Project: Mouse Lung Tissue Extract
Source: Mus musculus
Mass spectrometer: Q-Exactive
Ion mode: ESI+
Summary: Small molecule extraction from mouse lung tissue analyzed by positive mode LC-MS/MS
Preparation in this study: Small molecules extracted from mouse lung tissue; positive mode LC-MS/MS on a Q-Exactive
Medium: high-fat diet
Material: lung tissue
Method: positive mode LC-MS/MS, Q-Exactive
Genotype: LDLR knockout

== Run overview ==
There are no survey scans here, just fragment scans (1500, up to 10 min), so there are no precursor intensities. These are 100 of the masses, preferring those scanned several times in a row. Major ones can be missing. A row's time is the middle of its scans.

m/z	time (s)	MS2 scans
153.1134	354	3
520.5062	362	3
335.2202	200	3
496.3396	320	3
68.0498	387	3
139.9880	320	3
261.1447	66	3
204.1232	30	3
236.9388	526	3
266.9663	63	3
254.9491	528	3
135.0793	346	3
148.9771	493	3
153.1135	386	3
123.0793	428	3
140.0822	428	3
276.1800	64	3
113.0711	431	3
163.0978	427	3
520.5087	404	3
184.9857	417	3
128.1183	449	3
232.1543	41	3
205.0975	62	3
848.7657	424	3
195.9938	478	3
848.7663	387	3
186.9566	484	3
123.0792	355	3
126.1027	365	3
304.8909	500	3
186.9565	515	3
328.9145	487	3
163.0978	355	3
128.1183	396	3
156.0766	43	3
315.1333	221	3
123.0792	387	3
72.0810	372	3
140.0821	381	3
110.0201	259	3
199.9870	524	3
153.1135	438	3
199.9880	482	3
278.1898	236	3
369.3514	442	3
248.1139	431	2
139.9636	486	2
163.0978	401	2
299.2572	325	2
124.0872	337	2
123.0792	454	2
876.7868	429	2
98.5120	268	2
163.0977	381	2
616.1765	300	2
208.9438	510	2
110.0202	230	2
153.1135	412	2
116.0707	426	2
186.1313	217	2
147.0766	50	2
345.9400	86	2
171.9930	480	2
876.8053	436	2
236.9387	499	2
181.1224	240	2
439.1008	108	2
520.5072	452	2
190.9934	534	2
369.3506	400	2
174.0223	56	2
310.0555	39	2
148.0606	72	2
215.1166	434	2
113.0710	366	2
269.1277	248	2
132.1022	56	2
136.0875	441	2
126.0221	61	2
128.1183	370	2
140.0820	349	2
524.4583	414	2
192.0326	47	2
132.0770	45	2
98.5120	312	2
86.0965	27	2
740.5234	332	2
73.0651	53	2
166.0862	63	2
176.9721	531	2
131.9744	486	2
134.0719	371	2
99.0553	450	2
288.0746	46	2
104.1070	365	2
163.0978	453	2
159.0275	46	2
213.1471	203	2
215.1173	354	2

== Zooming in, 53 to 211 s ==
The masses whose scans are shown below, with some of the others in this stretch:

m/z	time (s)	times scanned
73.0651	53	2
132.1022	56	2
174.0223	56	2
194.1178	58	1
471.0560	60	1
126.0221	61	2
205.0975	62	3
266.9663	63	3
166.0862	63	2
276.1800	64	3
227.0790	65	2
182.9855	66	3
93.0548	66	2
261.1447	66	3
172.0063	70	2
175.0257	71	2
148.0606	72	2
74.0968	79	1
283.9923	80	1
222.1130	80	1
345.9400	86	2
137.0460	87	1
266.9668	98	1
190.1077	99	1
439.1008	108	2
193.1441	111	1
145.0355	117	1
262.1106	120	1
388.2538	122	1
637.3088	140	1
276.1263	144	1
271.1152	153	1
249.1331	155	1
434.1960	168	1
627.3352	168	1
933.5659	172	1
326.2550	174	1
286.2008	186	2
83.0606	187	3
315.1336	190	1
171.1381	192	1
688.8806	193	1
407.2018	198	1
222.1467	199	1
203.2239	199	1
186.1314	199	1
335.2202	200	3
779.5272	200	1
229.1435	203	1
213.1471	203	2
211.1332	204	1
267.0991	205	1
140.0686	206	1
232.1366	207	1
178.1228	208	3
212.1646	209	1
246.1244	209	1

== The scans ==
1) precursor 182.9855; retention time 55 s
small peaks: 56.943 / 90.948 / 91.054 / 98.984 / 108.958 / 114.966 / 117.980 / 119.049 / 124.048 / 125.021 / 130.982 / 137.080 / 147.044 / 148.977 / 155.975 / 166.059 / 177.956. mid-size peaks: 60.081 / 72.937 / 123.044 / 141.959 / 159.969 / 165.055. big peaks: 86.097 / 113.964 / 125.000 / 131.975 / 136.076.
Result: Likely iron adduct ion: FeC5H7N2O2+.

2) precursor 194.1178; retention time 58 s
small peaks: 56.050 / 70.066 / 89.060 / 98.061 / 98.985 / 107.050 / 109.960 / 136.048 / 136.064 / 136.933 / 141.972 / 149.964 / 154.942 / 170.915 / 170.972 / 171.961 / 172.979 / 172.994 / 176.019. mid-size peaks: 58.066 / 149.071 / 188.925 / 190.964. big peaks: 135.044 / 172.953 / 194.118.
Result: Ion formula C11H16NO2+; adduct and structure open. A better scan would help confirm this.

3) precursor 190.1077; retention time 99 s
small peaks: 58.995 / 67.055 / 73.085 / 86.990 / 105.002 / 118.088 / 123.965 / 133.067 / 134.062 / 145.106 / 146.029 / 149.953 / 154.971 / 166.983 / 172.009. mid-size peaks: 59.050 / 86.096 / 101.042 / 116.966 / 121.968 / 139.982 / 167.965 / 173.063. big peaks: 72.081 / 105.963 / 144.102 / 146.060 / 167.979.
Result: Ion formula C8H16NO4+; adduct and structure open. Much of the strong signal is not assigned to this ion.

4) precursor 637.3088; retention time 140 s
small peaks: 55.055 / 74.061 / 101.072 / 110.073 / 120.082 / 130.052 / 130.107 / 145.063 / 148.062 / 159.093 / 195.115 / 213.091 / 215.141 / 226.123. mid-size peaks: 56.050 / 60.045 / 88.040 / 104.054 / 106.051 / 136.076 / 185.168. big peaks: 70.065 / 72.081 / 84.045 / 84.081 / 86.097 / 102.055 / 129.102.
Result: Small ions: 102.055 C4H8NO2+, 88.040 C3H6NO2+, 86.097 C5H12N+, 84.081 C5H10N+, 84.045 C4H6NO+, 72.081 C4H10N+, 70.065 C4H8N+, 60.045 C2H6NO+, 56.050 C3H6N+, 55.055 C4H7+. Possible markers: 86.097 (leucine or isoleucine immonium), 84.081 (lysine or pipecolate immonium), 84.045 (glutamate or glutamine fragment).

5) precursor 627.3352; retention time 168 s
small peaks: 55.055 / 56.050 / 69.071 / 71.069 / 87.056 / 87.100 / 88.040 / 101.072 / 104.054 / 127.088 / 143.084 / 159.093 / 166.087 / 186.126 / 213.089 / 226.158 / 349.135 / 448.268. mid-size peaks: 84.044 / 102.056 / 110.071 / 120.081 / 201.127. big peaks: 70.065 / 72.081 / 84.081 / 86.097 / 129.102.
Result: Small ions: 120.081 C8H10N+, 102.056 C4H8NO2+, 86.097 C5H12N+, 84.081 C5H10N+, 84.044 C4H6NO+, 72.081 C4H10N+, 70.065 C4H8N+, 56.050 C3H6N+. Possible markers: 120.081 (phenylalanine immonium), 86.097 (leucine or isoleucine immonium), 84.081 (lysine or pipecolate immonium).

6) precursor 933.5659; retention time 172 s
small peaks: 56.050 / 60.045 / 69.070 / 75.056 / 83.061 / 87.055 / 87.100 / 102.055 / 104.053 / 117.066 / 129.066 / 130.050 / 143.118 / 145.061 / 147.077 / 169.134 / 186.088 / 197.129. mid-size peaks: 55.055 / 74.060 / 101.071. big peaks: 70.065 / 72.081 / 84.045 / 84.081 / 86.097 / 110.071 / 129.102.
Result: Small ions: 130.050 C5H8NO3+, 101.071 C4H9N2O+, 87.055 C3H7N2O+, 86.097 C5H12N+, 84.081 C5H10N+, 84.045 C4H6NO+, 83.061 C4H7N2+, 75.056 C2H7N2O+, 74.060 C3H8NO+, 72.081 C4H10N+, 70.065 C4H8N+, 69.070 C5H9+, 60.045 C2H6NO+, 56.050 C3H6N+, 55.055 C4H7+. Possible markers: 86.097 (leucine or isoleucine immonium), 84.081 (lysine or pipecolate immonium), 84.045 (glutamate or glutamine fragment).

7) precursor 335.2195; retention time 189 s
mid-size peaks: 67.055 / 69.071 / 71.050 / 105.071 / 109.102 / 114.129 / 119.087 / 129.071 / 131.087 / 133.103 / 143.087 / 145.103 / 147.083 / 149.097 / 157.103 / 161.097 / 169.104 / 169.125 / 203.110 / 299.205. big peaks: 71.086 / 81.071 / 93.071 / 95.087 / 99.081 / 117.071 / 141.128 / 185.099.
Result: Ion formula probably C20H31O4+.
Peak formulas, by exact mass:
- 67.055 C5H7+
- 69.071 C5H9+
- 71.050 C4H7O+
- 71.086 C5H11+
- 81.071 C6H9+
- 93.071 C7H9+
- 95.087 C7H11+
- 99.081 C6H11O+
- 105.071 C8H9+
- 109.102 C8H13+
- 141.128 C9H17O+
- 149.097 C10H13O+

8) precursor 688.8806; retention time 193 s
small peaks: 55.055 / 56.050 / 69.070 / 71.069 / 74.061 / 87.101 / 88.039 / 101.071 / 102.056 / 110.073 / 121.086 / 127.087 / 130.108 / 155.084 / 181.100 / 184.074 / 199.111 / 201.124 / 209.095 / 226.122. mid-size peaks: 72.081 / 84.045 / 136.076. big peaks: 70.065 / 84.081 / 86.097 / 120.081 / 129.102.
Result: Small ions: 120.081 C8H10N+, 88.039 C3H6NO2+, 86.097 C5H12N+, 84.081 C5H10N+, 84.045 C4H6NO+, 72.081 C4H10N+, 70.065 C4H8N+, 69.070 C5H9+, 56.050 C3H6N+. Possible markers: 120.081 (phenylalanine immonium), 84.081 (lysine or pipecolate immonium), 70.065 (proline immonium).

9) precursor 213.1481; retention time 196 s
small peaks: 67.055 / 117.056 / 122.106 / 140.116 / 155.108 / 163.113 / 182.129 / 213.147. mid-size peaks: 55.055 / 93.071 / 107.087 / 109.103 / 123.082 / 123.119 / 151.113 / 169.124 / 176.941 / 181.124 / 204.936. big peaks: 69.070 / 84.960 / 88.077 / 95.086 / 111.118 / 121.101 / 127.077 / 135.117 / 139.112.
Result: Ion formula probably C12H21O3+. The call may need more than this one scan.
Peak formulas, by exact mass:
- 55.055 C4H7+
- 67.055 C5H7+
- 69.070 C5H9+
- 93.071 C7H9+
- 95.086 C7H11+
- 107.087 C8H11+
- 117.056 C5H9O3+ (C7H12 lost)
- 121.101 C9H13+ (C3H8O3 lost)
- 135.117 C10H15+ (C2H6O3 lost)
- 139.112 C9H15O+ (C3H6O2 lost)
- 163.113 C11H15O+
- 213.147 C12H21O3+ (precursor)

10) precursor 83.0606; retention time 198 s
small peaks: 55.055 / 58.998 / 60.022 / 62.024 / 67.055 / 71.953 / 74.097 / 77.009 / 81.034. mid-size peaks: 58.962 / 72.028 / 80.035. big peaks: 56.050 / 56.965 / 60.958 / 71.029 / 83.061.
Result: Ion formula probably C4H7N2+. The call may need more than this one scan. Much of the strong signal is not assigned to this ion.

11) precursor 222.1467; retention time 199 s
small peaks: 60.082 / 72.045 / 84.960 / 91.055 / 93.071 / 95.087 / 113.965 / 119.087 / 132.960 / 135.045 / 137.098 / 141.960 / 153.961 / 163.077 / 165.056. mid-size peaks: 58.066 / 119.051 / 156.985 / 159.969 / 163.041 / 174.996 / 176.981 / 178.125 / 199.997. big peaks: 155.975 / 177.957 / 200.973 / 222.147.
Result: Ion formula probably C11H21NNaO2+. This ion alone may not settle the call. Much of the strong signal is not assigned to this ion.

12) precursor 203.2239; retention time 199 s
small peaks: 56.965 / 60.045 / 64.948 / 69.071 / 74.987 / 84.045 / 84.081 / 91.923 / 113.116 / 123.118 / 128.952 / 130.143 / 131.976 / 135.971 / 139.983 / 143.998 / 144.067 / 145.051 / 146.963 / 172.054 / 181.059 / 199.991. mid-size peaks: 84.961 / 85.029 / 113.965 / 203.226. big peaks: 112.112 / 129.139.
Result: Likely Spermine, NCCCNCCCCNCCCN (C10H26N4, [M+H]+). Much of the strong signal is not assigned to this ion.

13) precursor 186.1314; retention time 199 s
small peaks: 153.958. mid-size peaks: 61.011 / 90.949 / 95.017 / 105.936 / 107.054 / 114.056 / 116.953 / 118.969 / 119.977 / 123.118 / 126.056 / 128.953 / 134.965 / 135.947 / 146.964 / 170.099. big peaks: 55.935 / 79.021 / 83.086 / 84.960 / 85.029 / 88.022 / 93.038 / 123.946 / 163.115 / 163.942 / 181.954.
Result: Ion formula probably C10H20NS+. Much of the strong signal is not assigned to this ion.

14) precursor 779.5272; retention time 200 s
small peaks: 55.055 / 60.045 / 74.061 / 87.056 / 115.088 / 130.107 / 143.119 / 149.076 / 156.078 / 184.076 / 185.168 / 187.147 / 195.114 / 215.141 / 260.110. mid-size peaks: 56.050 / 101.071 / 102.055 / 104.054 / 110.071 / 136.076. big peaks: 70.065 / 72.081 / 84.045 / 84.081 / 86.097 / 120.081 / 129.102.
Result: Small ions: 120.081 C8H10N+, 102.055 C4H8NO2+, 101.071 C4H9N2O+, 87.056 C3H7N2O+, 86.097 C5H12N+, 84.081 C5H10N+, 84.045 C4H6NO+, 74.061 C3H8NO+, 72.081 C4H10N+, 70.065 C4H8N+, 60.045 C2H6NO+, 56.050 C3H6N+, 55.055 C4H7+. Possible markers: 120.081 (phenylalanine immonium), 86.097 (leucine or isoleucine immonium), 84.081 (lysine or pipecolate immonium).

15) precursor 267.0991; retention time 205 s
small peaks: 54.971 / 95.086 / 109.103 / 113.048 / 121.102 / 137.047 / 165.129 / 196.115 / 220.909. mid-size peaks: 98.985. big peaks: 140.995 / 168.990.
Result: Ion C12H20KO4+, likely [M+K]+ of C12H20O4; structure open. This ion alone may not settle the call.
Peak formulas, by exact mass:
- 95.086 C7H11+
- 98.985 C2H4KO2+
- 140.995 C4H6KO3+
- 168.990 C5H6KO4+ (C7H14 lost)

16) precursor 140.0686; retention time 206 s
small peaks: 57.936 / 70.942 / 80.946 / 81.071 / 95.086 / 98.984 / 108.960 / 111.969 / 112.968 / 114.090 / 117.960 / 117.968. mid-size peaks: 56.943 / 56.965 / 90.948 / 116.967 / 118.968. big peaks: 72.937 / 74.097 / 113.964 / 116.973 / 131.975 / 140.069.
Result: Unassigned.

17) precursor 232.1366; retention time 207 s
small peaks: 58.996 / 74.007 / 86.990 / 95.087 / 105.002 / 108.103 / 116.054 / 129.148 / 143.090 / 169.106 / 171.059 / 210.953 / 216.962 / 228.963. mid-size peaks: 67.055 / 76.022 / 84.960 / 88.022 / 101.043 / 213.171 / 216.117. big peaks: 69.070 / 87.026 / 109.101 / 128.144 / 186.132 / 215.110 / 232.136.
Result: [M+H]+ of C11H21NO2S; best candidate, uncertain: 2-heptyl-1,3-thiazolidine-4-carboxylic acid, CCCCCCCC1NC(C(=O)O)CS1. Class: Carboxylic acids and derivatives.
Chance of each structure for C11H21NO2S [M+H]+:
- 2-heptyl-1,3-thiazolidine-4-carboxylic acid, CCCCCCCC1NC(C(=O)O)CS1 56%
- something else 44%
Peak formulas, by exact mass:
- 58.996 C2H3S+
- 67.055 C5H7+
- 69.070 C5H9+
- 76.022 C2H6NS+
- 86.990 C3H3OS+
- 87.026 C4H7S+
- 88.022 C3H6NS+
- 105.002 C3H5O2S+
- 109.101 C8H13+
- 128.144 C8H18N+
- 143.090 C8H15S+ (C3H7NO2 lost)
- 186.132 C10H20NS+ (CH2O2 lost)
- 215.110 C11H19O2S+ (NH3 lost)
- 232.136 C11H22NO2S+ (precursor)

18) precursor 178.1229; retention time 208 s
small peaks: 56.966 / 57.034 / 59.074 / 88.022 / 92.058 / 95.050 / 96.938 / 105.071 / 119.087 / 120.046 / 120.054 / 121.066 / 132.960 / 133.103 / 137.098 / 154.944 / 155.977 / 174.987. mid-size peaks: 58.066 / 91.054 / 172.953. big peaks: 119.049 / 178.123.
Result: Ion C11H16NO+, likely [M+H]+ of C11H15NO; structure open. A better scan would help confirm this.
Peak formulas, by exact mass:
- 57.034 C3H5O+
- 58.066 C3H8N+
- 91.054 C7H7+ (C4H9NO lost)
- 119.049 C8H7O+ (C3H9N lost)
- 178.123 C11H16NO+ (precursor)

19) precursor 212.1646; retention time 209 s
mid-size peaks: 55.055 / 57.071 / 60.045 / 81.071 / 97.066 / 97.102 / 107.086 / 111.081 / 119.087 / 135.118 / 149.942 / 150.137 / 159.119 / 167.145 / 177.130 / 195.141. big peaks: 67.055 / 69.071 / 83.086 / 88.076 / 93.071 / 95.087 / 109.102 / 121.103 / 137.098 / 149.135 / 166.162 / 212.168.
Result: Small ions: 111.081 C7H11O+, 109.102 C8H13+, 107.086 C8H11+, 97.102 C7H13+, 97.066 C6H9O+, 95.087 C7H11+, 93.071 C7H9+, 88.076 C4H10NO+, 83.086 C6H11+, 81.071 C6H9+, 69.071 C5H9+, 67.055 C5H7+, 60.045 C2H6NO+, 57.071 C4H9+, 55.055 C4H7+.

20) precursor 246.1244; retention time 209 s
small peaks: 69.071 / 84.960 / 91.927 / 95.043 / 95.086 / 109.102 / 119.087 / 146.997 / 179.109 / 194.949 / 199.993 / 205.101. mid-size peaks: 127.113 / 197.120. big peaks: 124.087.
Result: Small ions: 109.102 C8H13+. Ranked ion formulas (unconfirmed): C13H16N3O2+ 0.21.

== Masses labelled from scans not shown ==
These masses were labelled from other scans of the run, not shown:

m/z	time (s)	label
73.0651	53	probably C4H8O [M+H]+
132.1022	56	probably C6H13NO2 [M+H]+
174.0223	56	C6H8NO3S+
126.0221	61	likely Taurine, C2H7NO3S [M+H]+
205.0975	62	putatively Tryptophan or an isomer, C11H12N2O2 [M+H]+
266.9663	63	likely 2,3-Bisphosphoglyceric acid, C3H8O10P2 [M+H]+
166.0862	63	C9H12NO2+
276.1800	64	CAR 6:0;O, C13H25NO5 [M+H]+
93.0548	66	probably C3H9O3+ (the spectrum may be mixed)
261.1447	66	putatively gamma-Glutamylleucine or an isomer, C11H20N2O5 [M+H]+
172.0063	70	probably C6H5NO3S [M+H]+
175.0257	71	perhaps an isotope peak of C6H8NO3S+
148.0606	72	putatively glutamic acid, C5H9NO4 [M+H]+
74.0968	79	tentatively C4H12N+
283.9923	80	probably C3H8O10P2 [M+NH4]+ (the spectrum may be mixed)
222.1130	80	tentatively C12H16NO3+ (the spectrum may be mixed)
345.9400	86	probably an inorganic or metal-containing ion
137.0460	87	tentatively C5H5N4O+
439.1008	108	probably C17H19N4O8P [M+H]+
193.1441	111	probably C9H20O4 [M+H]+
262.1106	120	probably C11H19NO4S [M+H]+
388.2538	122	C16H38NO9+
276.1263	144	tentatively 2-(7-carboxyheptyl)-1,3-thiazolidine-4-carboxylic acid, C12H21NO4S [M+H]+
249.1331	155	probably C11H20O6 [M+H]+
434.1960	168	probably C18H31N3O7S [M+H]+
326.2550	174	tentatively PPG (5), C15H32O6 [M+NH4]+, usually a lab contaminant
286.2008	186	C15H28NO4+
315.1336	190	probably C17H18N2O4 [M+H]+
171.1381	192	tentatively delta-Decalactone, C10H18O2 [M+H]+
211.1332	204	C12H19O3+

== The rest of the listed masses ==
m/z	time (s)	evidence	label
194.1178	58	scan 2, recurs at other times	probably C11H16NO2+ (perhaps background, or a peak's tail)
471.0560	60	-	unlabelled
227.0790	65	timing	probably [M+Na]+ of the molecule that gives 205.0975 (putatively Tryptophan or an isomer)
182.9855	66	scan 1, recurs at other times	probably an iron adduct ion (perhaps background, or a peak's tail)
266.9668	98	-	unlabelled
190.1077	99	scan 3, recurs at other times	probably C8H16NO4+ (the spectrum may be mixed) (perhaps background, or a peak's tail)
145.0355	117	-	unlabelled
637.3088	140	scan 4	unlabelled
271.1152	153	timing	probably [M+Na]+ of the molecule that gives 249.1331 (C11H20O6)
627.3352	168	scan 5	unlabelled
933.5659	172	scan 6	unlabelled
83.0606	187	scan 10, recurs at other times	tentatively C4H7N2+ (the spectrum may be mixed) (perhaps background, or a peak's tail)
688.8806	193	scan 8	unlabelled
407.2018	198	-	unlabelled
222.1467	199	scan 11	tentatively C11H21NNaO2+ (the spectrum may be mixed)
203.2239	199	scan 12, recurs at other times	likely Spermine, C10H26N4 [M+H]+ (the spectrum may be mixed) (perhaps background, or a peak's tail)
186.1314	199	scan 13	tentatively C10H20NS+ (the spectrum may be mixed)
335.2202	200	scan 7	tentatively C20H31O4+
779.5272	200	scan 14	unlabelled
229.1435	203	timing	probably [M+H]+ of the molecule that gives 267.0991 (C12H20O4)
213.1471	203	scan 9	tentatively C12H21O3+
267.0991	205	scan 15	probably C12H20O4 [M+K]+
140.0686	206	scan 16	unlabelled
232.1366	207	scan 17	tentatively 2-heptyl-1,3-thiazolidine-4-carboxylic acid, C11H21NO2S [M+H]+
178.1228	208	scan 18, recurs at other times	probably C11H15NO [M+H]+ (perhaps background, or a peak's tail)
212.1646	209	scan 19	unlabelled
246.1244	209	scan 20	unlabelled

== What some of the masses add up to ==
- At 62 s, 2 masses probably come from one molecule, putatively Tryptophan or an isomer (C11H12N2O2): 205.0975 [M+H]+ and 227.0790 [M+Na]+.
- At 155 s, 2 masses probably come from one molecule, C11H20O6: 249.1331 [M+H]+ and 271.1152 [M+Na]+.
- At 205 s, 2 masses probably come from one molecule, C12H20O4: 267.0991 [M+K]+ and 229.1435 [M+H]+.